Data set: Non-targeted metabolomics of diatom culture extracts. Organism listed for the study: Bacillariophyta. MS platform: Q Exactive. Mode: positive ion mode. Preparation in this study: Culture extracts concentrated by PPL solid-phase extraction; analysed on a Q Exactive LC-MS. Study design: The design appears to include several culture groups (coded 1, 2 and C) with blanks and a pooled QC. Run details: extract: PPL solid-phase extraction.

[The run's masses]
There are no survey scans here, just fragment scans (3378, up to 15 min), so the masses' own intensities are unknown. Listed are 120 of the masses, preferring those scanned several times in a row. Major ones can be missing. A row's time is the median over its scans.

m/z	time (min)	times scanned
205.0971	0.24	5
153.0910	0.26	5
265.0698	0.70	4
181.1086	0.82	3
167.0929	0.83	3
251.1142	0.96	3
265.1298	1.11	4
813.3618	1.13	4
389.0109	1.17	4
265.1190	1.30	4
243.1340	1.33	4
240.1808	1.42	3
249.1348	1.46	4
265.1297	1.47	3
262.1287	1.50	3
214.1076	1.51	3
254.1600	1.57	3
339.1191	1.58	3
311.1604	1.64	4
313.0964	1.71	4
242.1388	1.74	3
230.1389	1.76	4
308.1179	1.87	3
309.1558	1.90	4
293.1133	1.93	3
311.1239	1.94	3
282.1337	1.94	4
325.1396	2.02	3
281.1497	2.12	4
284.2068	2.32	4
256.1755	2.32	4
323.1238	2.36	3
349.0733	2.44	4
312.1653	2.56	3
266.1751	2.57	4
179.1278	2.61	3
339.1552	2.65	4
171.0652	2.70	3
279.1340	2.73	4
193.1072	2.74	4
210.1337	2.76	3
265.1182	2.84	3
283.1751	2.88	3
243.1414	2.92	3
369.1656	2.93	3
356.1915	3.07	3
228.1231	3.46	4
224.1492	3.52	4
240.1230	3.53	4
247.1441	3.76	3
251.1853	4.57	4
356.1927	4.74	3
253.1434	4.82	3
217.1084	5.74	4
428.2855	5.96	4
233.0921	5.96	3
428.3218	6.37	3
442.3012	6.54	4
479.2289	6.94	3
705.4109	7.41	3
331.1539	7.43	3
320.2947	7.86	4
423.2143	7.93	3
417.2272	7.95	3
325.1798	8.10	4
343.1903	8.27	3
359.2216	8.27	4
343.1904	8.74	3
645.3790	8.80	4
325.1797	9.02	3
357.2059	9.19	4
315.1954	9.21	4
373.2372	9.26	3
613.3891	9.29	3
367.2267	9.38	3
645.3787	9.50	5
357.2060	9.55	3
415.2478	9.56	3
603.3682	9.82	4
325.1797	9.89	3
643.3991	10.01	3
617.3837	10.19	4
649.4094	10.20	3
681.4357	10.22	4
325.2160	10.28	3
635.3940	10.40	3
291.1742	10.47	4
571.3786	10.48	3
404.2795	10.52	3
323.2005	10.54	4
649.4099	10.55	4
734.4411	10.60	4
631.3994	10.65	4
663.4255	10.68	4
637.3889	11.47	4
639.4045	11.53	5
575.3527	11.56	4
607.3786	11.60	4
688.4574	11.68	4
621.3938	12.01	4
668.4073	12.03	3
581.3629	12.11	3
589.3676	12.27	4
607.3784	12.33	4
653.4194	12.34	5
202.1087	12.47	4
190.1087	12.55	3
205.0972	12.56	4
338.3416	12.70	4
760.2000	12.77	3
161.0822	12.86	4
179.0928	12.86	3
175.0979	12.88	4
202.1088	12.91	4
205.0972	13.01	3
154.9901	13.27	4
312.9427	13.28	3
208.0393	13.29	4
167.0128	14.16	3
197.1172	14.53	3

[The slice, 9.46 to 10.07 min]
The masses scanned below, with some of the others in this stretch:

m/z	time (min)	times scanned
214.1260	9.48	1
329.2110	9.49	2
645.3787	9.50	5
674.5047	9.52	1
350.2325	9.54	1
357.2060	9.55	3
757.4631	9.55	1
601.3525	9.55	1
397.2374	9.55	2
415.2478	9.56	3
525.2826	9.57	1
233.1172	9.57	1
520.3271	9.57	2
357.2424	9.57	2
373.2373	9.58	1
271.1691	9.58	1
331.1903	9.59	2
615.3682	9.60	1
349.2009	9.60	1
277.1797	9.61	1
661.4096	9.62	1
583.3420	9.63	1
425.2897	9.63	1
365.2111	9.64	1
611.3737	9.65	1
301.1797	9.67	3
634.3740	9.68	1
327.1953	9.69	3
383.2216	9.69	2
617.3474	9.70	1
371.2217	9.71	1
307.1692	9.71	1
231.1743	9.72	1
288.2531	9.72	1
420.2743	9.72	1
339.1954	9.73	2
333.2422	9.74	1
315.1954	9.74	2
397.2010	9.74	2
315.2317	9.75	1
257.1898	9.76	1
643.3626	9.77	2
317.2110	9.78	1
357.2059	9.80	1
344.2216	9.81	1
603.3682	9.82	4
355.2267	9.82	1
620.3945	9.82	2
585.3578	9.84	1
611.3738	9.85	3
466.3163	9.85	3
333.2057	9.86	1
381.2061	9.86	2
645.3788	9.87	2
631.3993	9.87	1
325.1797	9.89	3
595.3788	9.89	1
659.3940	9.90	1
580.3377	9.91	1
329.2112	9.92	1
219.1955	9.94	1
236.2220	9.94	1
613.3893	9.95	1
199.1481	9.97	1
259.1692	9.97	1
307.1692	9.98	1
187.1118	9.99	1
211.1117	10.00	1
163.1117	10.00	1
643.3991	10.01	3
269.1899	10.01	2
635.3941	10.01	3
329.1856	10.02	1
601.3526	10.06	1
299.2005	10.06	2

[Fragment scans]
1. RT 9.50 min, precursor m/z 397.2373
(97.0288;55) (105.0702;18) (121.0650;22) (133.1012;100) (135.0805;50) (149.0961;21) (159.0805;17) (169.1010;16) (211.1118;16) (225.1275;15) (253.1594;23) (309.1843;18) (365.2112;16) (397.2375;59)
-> The ion is C25H33O4+. Estimated probability 1.00.
Peaks: 397.2375 precursor; 365.2112 C24H29O3+; 309.1843 C21H25O2+; 253.1594 C18H21O+; 225.1275 C16H17O+; 211.1118 C15H15O+; 169.1010 C13H13+; 159.0805 C11H11O+; 121.0650 C8H9O+; 105.0702 C8H9+; 97.0288 C5H5O2+

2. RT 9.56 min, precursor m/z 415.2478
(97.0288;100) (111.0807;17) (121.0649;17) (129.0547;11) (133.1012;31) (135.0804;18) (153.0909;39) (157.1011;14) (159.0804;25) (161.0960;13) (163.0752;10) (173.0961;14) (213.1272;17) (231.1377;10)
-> The ion is C25H35O5+. Estimated probability 0.98.
Peaks: 231.1377 C15H19O2+; 213.1272 C15H17O+; 173.0961 C12H13O+; 163.0752 C10H11O2+; 161.0960 C11H13O+; 159.0804 C11H11O+; 157.1011 C12H13+; 153.0909 C9H13O2+; 129.0547 C6H9O3+; 121.0649 C8H9O+; 111.0807 C7H11O+; 97.0288 C5H5O2+

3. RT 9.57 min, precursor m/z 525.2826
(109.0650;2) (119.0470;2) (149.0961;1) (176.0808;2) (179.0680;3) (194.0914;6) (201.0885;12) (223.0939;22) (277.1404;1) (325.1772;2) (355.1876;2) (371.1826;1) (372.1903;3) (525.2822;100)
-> C29H42NaO7+; most likely C29H42O7 as [M+Na]+. No structure assigned. Estimated probability 0.99.
Peaks: 525.2822 precursor; 372.1903 C20H29NaO5+•; 371.1826 C20H28NaO5+; 355.1876 C20H28NaO4+; 325.1772 C19H26NaO3+; 277.1404 C14H22NaO4+; 223.0939 C10H16NaO4+; 201.0885 C11H14NaO2+; 179.0680 C8H12NaO3+; 119.0470 C6H8NaO+; 109.0650 C7H9O+

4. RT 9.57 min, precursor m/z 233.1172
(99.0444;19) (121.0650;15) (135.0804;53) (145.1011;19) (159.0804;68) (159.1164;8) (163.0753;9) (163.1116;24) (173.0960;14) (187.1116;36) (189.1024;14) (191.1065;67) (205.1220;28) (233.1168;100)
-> The ion is C14H17O3+. Estimated probability 1.00.
Peaks: 233.1168 precursor; 205.1220 C13H17O2+; 191.1065 C12H15O2+; 187.1116 C13H15O+; 173.0960 C12H13O+; 163.1116 C11H15O+; 163.0753 C10H11O2+; 159.1164 C12H15+; 159.0804 C11H11O+; 121.0650 C8H9O+; 99.0444 C5H7O2+

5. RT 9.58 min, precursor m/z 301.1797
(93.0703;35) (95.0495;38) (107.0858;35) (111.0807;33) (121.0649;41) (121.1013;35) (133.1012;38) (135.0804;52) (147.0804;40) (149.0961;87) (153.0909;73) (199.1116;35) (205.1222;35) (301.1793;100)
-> The ion is C19H25O3+. Estimated probability 1.00.
Peaks: 301.1793 precursor; 205.1222 C13H17O2+; 199.1116 C14H15O+; 153.0909 C9H13O2+; 147.0804 C10H11O+; 121.0649 C8H9O+; 111.0807 C7H11O+; 107.0858 C8H11+; 95.0495 C6H7O+; 93.0703 C7H9+

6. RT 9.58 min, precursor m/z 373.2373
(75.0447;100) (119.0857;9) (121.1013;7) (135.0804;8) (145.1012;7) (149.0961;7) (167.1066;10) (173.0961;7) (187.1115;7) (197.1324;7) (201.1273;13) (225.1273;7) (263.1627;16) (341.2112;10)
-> The ion is C23H33O4+. Estimated probability 1.00.
Peaks: 341.2112 C22H29O3+; 225.1273 C16H17O+; 201.1273 C14H17O+; 197.1324 C15H17+; 187.1115 C13H15O+; 173.0961 C12H13O+; 167.1066 C10H15O2+; 119.0857 C9H11+; 75.0447 C3H7O2+

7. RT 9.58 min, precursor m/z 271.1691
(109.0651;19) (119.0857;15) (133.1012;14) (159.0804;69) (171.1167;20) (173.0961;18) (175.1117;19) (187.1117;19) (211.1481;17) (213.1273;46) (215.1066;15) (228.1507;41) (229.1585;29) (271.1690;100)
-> The ion is C18H23O2+. Estimated probability 1.00.
Peaks: 271.1690 precursor; 229.1585 C16H21O+; 228.1507 C16H20O+•; 215.1066 C14H15O2+; 213.1273 C15H17O+; 211.1481 C16H19+; 187.1117 C13H15O+; 175.1117 C12H15O+; 173.0961 C12H13O+; 171.1167 C13H15+; 159.0804 C11H11O+; 119.0857 C9H11+; 109.0651 C7H9O+

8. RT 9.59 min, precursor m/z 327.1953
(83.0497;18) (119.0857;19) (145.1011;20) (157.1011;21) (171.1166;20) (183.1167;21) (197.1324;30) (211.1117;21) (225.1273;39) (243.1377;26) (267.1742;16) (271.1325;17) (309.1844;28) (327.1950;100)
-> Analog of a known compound (CC(C=CC1=C(C)CCCC1(C)C)=CC=C1COC(=O)C=C1C); mass difference +13.9793, +O -H2. 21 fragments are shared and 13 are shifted. Likely C21H26O3, observed as [M+H]+. The link is tentative.
Peaks: 327.1950 precursor; 309.1844 C21H25O2+; 271.1325 C17H19O3+; 243.1377 C16H19O2+; 225.1273 C16H17O+; 211.1117 C15H15O+; 197.1324 C15H17+; 183.1167 C14H15+; 171.1166 C13H15+; 157.1011 C12H13+; 119.0857 C9H11+; 83.0497 C5H7O+

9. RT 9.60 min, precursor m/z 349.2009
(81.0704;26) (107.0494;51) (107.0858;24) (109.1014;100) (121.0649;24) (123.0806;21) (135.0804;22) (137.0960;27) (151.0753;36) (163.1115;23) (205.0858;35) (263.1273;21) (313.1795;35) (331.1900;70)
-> The ion is C20H29O5+. Estimated probability 1.00.
Peaks: 331.1900 C20H27O4+; 313.1795 C20H25O3+; 263.1273 C15H19O4+; 205.0858 C12H13O3+; 163.1115 C11H15O+; 151.0753 C9H11O2+; 137.0960 C9H13O+; 121.0649 C8H9O+; 109.1014 C8H13+; 107.0858 C8H11+; 107.0494 C7H7O+; 81.0704 C6H9+

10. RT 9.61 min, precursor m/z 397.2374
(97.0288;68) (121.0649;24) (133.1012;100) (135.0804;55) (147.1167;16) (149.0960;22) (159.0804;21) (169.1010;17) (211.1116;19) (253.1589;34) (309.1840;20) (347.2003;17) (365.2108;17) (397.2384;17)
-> The ion is C25H33O4+. Estimated probability 1.00.
Peaks: 397.2384 precursor; 365.2108 C24H29O3+; 347.2003 C24H27O2+; 253.1589 C18H21O+; 211.1116 C15H15O+; 169.1010 C13H13+; 159.0804 C11H11O+; 147.1167 C11H15+; 121.0649 C8H9O+; 97.0288 C5H5O2+

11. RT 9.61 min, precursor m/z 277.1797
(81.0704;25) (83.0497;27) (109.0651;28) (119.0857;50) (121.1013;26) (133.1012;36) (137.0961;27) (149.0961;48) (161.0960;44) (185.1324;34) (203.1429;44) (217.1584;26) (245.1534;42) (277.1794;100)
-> The ion is C17H25O3+. Estimated probability 1.00.
Peaks: 277.1794 precursor; 245.1534 C16H21O2+; 217.1584 C15H21O+; 203.1429 C14H19O+; 185.1324 C14H17+; 161.0960 C11H13O+; 137.0961 C9H13O+; 119.0857 C9H11+; 109.0651 C7H9O+; 83.0497 C5H7O+; 81.0704 C6H9+

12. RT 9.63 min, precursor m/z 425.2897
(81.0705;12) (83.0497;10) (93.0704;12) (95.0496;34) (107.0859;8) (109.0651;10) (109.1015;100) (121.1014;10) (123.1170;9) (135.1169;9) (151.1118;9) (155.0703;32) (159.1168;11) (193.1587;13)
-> The ion is C24H41O6+. Estimated probability 1.00.
Peaks: 193.1587 C13H21O+; 159.1168 C12H15+; 155.0703 C8H11O3+; 151.1118 C10H15O+; 135.1169 C10H15+; 123.1170 C9H15+; 109.1015 C8H13+; 109.0651 C7H9O+; 107.0859 C8H11+; 95.0496 C6H7O+; 93.0704 C7H9+; 83.0497 C5H7O+; 81.0705 C6H9+

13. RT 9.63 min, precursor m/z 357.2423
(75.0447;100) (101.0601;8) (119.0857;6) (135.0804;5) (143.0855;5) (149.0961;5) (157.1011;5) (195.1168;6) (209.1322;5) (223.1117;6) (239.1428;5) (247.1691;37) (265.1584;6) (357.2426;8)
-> The ion is C23H33O3+. Estimated probability 0.97.
Peaks: 357.2426 precursor; 247.1691 C16H23O2+; 239.1428 C17H19O+; 209.1322 C16H17+; 195.1168 C15H15+; 157.1011 C12H13+; 143.0855 C11H11+; 119.0857 C9H11+; 101.0601 C5H9O2+; 75.0447 C3H7O2+

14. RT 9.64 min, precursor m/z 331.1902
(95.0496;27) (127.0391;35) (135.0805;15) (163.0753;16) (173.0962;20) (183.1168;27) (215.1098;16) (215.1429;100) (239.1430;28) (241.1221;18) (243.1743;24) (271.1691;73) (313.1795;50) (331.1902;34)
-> The ion is C20H27O4+. Estimated probability 1.00.
Peaks: 331.1902 precursor; 313.1795 C20H25O3+; 271.1691 C18H23O2+; 243.1743 C17H23O+; 241.1221 C16H17O2+; 239.1430 C17H19O+; 215.1429 C15H19O+; 183.1168 C14H15+; 173.0962 C12H13O+; 163.0753 C10H11O2+; 127.0391 C6H7O3+; 95.0496 C6H7O+

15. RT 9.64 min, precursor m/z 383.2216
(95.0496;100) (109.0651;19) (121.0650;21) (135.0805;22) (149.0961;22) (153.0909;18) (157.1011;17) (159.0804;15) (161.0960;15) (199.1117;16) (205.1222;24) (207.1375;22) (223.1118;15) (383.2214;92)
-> The ion is C24H31O4+. Estimated probability 1.00.
Peaks: 383.2214 precursor; 223.1118 C16H15O+; 207.1375 C13H19O2+; 205.1222 C13H17O2+; 199.1117 C14H15O+; 161.0960 C11H13O+; 159.0804 C11H11O+; 157.1011 C12H13+; 153.0909 C9H13O2+; 121.0650 C8H9O+; 109.0651 C7H9O+; 95.0496 C6H7O+

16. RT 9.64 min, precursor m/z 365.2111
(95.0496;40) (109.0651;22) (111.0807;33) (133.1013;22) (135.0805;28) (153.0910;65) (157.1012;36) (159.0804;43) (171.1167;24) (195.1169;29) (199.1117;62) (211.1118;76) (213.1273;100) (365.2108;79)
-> The ion is C24H29O3+. Estimated probability 1.00.
Peaks: 365.2108 precursor; 213.1273 C15H17O+; 211.1118 C15H15O+; 199.1117 C14H15O+; 195.1169 C15H15+; 171.1167 C13H15+; 159.0804 C11H11O+; 157.1012 C12H13+; 153.0910 C9H13O2+; 111.0807 C7H11O+; 109.0651 C7H9O+; 95.0496 C6H7O+

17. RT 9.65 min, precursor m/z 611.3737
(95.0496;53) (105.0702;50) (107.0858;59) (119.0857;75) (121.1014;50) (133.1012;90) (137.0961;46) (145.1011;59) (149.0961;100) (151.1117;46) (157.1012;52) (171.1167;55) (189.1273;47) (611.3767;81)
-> Level 3: related to the [M+H]+ ion of Astaxanthin, CC(C=CC=C(C)C=CC1C(C)C(=O)C(=O)CC1(C)C)=CC=CC=C(C)C=CC=C(C)C=CC1C(C)C(=O)C(=O)CC1(C)C, with +O -H2 (+13.9793 Da). (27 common, 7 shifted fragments) Ion C40H51O5+, neutral C40H50O5. Treat the relationship as a lead only.
Peaks: 611.3767 precursor; 189.1273 C13H17O+; 171.1167 C13H15+; 157.1012 C12H13+; 137.0961 C9H13O+; 119.0857 C9H11+; 107.0858 C8H11+; 105.0702 C8H9+; 95.0496 C6H7O+

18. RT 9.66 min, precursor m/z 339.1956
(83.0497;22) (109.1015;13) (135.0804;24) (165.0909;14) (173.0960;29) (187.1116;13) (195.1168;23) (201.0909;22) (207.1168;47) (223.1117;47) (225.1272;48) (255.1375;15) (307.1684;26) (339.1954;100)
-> The ion is C22H27O3+. Estimated probability 1.00.
Peaks: 339.1954 precursor; 255.1375 C17H19O2+; 225.1272 C16H17O+; 223.1117 C16H15O+; 207.1168 C16H15+; 201.0909 C13H13O2+; 195.1168 C15H15+; 187.1116 C13H15O+; 173.0960 C12H13O+; 165.0909 C10H13O2+; 109.1015 C8H13+; 83.0497 C5H7O+

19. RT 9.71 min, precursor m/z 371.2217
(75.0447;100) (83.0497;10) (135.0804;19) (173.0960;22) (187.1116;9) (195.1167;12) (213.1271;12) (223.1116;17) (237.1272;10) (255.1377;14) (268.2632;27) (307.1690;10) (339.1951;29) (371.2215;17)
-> The ion is C23H31O4+. Estimated probability 0.99.
Peaks: 371.2215 precursor; 339.1951 C22H27O3+; 307.1690 C21H23O2+; 255.1377 C17H19O2+; 237.1272 C17H17O+; 223.1116 C16H15O+; 213.1271 C15H17O+; 195.1167 C15H15+; 187.1116 C13H15O+; 173.0960 C12H13O+; 83.0497 C5H7O+; 75.0447 C3H7O2+

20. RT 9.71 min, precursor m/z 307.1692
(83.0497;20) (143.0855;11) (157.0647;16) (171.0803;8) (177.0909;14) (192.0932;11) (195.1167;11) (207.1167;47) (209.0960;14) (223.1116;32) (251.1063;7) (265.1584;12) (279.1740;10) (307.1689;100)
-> The ion is C21H23O2+. Estimated probability 0.98.
Peaks: 307.1689 precursor; 279.1740 C20H23O+; 265.1584 C19H21O+; 251.1063 C17H15O2+; 223.1116 C16H15O+; 209.0960 C15H13O+; 207.1167 C16H15+; 195.1167 C15H15+; 192.0932 C15H12+•; 177.0909 C11H13O2+; 171.0803 C12H11O+; 157.0647 C11H9O+; 143.0855 C11H11+; 83.0497 C5H7O+

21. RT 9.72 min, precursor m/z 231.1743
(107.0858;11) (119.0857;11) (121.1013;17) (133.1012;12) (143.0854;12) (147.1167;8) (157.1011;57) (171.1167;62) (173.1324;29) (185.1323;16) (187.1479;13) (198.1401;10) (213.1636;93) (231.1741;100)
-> The ion is C16H23O+. Estimated probability 1.00.
Peaks: 231.1741 precursor; 213.1636 C16H21+; 198.1401 C15H18+•; 187.1479 C14H19+; 185.1323 C14H17+; 173.1324 C13H17+; 171.1167 C13H15+; 157.1011 C12H13+; 147.1167 C11H15+; 143.0854 C11H11+; 119.0857 C9H11+; 107.0858 C8H11+

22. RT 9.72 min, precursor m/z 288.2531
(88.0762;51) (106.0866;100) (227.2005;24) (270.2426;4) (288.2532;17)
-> Lauryl diethanolamide, CCCCCCCCCCCC(=O)N(CCO)CCO or a close isomer (C16H33NO3, [M+H]+). Estimated probability 0.99. Class: Fatty Acyls.
Chance of each structure for C16H33NO3 [M+H]+: 0.16 Lauryl diethanolamide, CCCCCCCCCCCC(=O)N(CCO)CCO; 0.84 none of these
Peaks: 288.2532 precursor; 270.2426 C16H32NO2+; 227.2005 C14H27O2+; 106.0866 C4H12NO2+; 88.0762 C4H10NO+

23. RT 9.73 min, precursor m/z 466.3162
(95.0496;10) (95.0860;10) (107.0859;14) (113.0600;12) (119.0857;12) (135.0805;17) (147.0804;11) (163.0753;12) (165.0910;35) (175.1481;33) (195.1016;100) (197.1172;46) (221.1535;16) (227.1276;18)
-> The ion is C26H44NO6+. Estimated probability 1.00.
Peaks: 227.1276 C12H19O4+; 221.1535 C14H21O2+; 197.1172 C11H17O3+; 195.1016 C11H15O3+; 175.1481 C13H19+; 165.0910 C10H13O2+; 163.0753 C10H11O2+; 147.0804 C10H11O+; 119.0857 C9H11+; 113.0600 C6H9O2+; 107.0859 C8H11+; 95.0860 C7H11+; 95.0496 C6H7O+

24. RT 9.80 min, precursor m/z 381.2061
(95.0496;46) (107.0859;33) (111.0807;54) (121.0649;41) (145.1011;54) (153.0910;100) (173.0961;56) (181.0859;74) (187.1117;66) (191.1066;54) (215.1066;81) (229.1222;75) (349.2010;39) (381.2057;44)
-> Tentative composition C24H29O4+. Estimated probability 0.89.
Peaks: 381.2057 precursor; 229.1222 C15H17O2+; 215.1066 C14H15O2+; 191.1066 C12H15O2+; 187.1117 C13H15O+; 181.0859 C10H13O3+; 173.0961 C12H13O+; 153.0910 C9H13O2+; 121.0649 C8H9O+; 111.0807 C7H11O+; 107.0859 C8H11+; 95.0496 C6H7O+

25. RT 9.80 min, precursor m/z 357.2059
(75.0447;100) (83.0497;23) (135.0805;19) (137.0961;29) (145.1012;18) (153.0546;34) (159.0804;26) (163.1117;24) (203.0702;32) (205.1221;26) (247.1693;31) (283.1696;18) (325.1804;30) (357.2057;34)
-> The ion is C22H29O4+. Estimated probability 1.00.
Peaks: 357.2057 precursor; 325.1804 C21H25O3+; 283.1696 C19H23O2+; 247.1693 C16H23O2+; 205.1221 C13H17O2+; 203.0702 C12H11O3+; 163.1117 C11H15O+; 159.0804 C11H11O+; 153.0546 C8H9O3+; 137.0961 C9H13O+; 83.0497 C5H7O+; 75.0447 C3H7O2+

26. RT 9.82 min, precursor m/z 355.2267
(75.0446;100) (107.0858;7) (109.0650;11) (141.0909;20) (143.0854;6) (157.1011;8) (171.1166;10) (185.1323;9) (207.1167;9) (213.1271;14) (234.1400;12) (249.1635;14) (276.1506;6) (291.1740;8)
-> The ion is C23H31O3+. Estimated probability 0.97.
Peaks: 291.1740 C21H23O+; 249.1635 C19H21+; 234.1400 C18H18+•; 213.1271 C15H17O+; 207.1167 C16H15+; 185.1323 C14H17+; 171.1166 C13H15+; 157.1011 C12H13+; 143.0854 C11H11+; 141.0909 C8H13O2+; 109.0650 C7H9O+; 107.0858 C8H11+; 75.0446 C3H7O2+

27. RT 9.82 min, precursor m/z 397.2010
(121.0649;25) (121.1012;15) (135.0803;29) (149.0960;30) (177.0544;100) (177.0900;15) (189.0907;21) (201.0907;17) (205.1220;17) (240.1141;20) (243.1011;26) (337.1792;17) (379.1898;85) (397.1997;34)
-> The ion is C24H29O5+. Estimated probability 0.99.
Peaks: 397.1997 precursor; 379.1898 C24H27O4+; 337.1792 C22H25O3+; 243.1011 C15H15O3+; 240.1141 C16H16O2+•; 205.1220 C13H17O2+; 201.0907 C13H13O2+; 189.0907 C12H13O2+; 177.0544 C10H9O3+; 121.0649 C8H9O+

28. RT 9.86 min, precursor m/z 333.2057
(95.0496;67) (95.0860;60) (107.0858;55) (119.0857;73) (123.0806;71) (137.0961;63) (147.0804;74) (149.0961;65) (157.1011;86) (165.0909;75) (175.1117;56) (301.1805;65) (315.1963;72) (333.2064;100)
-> The ion is C20H29O4+. Estimated probability 0.99.
Peaks: 333.2064 precursor; 315.1963 C20H27O3+; 301.1805 C19H25O3+; 175.1117 C12H15O+; 165.0909 C10H13O2+; 157.1011 C12H13+; 147.0804 C10H11O+; 137.0961 C9H13O+; 119.0857 C9H11+; 107.0858 C8H11+; 95.0860 C7H11+; 95.0496 C6H7O+

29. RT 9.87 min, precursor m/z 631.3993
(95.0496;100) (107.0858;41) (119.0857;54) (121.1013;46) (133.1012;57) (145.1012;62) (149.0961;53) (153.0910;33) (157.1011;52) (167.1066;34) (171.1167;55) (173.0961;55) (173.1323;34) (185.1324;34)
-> C40H55O6+; most likely C40H54O6 as [M+H]+. No structure assigned. Estimated probability 0.78. Class: Prenol lipids.
Peaks: 185.1324 C14H17+; 173.1323 C13H17+; 173.0961 C12H13O+; 171.1167 C13H15+; 167.1066 C10H15O2+; 157.1011 C12H13+; 153.0910 C9H13O2+; 119.0857 C9H11+; 107.0858 C8H11+; 95.0496 C6H7O+

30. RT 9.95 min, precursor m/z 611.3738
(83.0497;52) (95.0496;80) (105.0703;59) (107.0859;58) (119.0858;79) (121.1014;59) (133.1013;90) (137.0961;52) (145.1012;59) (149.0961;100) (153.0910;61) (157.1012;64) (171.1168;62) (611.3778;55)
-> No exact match. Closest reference: Astaxanthin, CC(C=CC=C(C)C=CC1C(C)C(=O)C(=O)CC1(C)C)=CC=CC=C(C)C=CC=C(C)C=CC1C(C)C(=O)C(=O)CC1(C)C ([M+H]+ 597.3938), shifted by +13.9793 (+O -H2). 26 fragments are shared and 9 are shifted. That gives C40H50O5 ([M+H]+). The formula is firmer than the structure.
Peaks: 611.3778 precursor; 171.1168 C13H15+; 157.1012 C12H13+; 137.0961 C9H13O+; 119.0858 C9H11+; 107.0859 C8H11+; 105.0703 C8H9+; 95.0496 C6H7O+; 83.0497 C5H7O+

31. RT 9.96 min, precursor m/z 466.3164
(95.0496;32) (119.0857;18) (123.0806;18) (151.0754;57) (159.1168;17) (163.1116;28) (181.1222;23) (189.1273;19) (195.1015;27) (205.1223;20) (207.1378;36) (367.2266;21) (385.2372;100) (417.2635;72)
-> The ion is C26H44NO6+. Estimated probability 1.00.
Peaks: 417.2635 C25H37O5+; 385.2372 C24H33O4+; 367.2266 C24H31O3+; 207.1378 C13H19O2+; 205.1223 C13H17O2+; 195.1015 C11H15O3+; 189.1273 C13H17O+; 181.1222 C11H17O2+; 163.1116 C11H15O+; 159.1168 C12H15+; 151.0754 C9H11O2+; 119.0857 C9H11+; 95.0496 C6H7O+

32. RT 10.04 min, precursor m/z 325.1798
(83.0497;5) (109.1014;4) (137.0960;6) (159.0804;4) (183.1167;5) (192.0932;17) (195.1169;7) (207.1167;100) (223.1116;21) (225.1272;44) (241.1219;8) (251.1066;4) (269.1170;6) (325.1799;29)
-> The ion is C21H25O3+. Estimated probability 1.00.
Peaks: 325.1799 precursor; 269.1170 C17H17O3+; 251.1066 C17H15O2+; 241.1219 C16H17O2+; 225.1272 C16H17O+; 223.1116 C16H15O+; 207.1167 C16H15+; 195.1169 C15H15+; 192.0932 C15H12+•; 183.1167 C14H15+; 159.0804 C11H11O+; 137.0960 C9H13O+; 109.1014 C8H13+; 83.0497 C5H7O+

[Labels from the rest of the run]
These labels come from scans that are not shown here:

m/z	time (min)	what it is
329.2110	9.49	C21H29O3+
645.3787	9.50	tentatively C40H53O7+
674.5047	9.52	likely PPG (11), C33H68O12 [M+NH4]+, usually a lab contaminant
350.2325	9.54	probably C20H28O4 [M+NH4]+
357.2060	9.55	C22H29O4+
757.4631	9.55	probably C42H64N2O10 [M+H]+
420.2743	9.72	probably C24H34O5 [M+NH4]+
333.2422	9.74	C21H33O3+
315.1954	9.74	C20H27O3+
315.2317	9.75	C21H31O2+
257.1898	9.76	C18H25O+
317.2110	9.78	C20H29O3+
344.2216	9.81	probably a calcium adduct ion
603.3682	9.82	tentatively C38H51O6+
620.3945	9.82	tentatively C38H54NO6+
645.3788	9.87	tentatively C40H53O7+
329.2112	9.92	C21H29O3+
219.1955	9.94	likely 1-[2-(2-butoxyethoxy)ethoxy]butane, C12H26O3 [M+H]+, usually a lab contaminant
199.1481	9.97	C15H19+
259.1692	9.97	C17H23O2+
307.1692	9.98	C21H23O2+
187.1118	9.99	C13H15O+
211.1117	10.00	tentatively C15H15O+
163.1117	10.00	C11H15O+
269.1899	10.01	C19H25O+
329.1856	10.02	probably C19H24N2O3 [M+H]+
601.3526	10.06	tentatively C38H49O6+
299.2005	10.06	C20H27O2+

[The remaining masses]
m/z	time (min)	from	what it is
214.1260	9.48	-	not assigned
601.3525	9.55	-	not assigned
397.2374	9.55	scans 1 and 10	C25H33O4+
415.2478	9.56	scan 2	C25H35O5+
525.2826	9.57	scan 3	probably C29H42O7 [M+Na]+
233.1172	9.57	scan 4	C14H17O3+
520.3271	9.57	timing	probably [M+NH4]+ of the molecule that gives 525.2826 (C29H42O7)
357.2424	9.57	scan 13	C23H33O3+
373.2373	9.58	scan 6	C23H33O4+
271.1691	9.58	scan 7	C18H23O2+
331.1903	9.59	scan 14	C20H27O4+
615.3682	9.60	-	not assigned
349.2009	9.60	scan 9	C20H29O5+
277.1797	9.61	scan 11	C17H25O3+
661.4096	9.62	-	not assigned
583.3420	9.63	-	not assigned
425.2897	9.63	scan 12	C24H41O6+
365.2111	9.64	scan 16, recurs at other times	C24H29O3+ (perhaps background, or a peak's tail)
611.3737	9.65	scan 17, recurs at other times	probably C40H50O5 [M+H]+ (perhaps background, or a peak's tail)
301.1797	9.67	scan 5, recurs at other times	C19H25O3+ (perhaps background, or a peak's tail)
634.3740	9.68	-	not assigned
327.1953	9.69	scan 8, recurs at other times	probably C21H26O3 [M+H]+ (perhaps background, or a peak's tail)
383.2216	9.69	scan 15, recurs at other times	C24H31O4+ (perhaps background, or a peak's tail)
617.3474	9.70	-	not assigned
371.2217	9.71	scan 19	C23H31O4+
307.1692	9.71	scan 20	C21H23O2+
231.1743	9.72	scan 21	C16H23O+
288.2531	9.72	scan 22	Lauryl diethanolamide or an isomer, C16H33NO3 [M+H]+, usually a lab contaminant
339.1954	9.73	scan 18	C22H27O3+
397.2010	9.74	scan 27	C24H29O5+
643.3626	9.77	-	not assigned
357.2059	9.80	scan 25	C22H29O4+
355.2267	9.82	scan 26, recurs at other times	C23H31O3+ (perhaps background, or a peak's tail)
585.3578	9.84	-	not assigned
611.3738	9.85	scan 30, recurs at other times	probably C40H50O5 [M+H]+ (perhaps background, or a peak's tail)
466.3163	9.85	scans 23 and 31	C26H44NO6+
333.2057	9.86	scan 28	C20H29O4+
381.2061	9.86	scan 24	tentatively C24H29O4+
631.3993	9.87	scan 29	probably C40H54O6 [M+H]+
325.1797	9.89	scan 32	C21H25O3+
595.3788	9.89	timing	probably [M+H-2H2O]+ of the molecule that gives 631.3993 (C40H54O6)
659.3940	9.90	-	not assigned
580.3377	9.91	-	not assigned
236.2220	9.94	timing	probably [M+NH4]+ of the molecule that gives 219.1955 (likely 1-[2-(2-butoxyethoxy)ethoxy]butane), usually a lab contaminant
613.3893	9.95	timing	probably [M+H-H2O]+ of the molecule that gives 631.3993 (C40H54O6)
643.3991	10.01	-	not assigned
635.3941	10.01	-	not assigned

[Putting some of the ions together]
- At 9.57 min, 2 masses probably come from one molecule, C29H42O7: 525.2826 [M+Na]+ and 520.3271 [M+NH4]+.
- At 9.87 min, 3 masses probably come from one molecule, C40H54O6: 631.3993 [M+H]+, 613.3893 [M+H-H2O]+ and 595.3788 [M+H-2H2O]+.
- At 9.94 min, 2 masses probably come from one molecule, likely 1-[2-(2-butoxyethoxy)ethoxy]butane (C12H26O3), usually a lab contaminant: 219.1955 [M+H]+ and 236.2220 [M+NH4]+.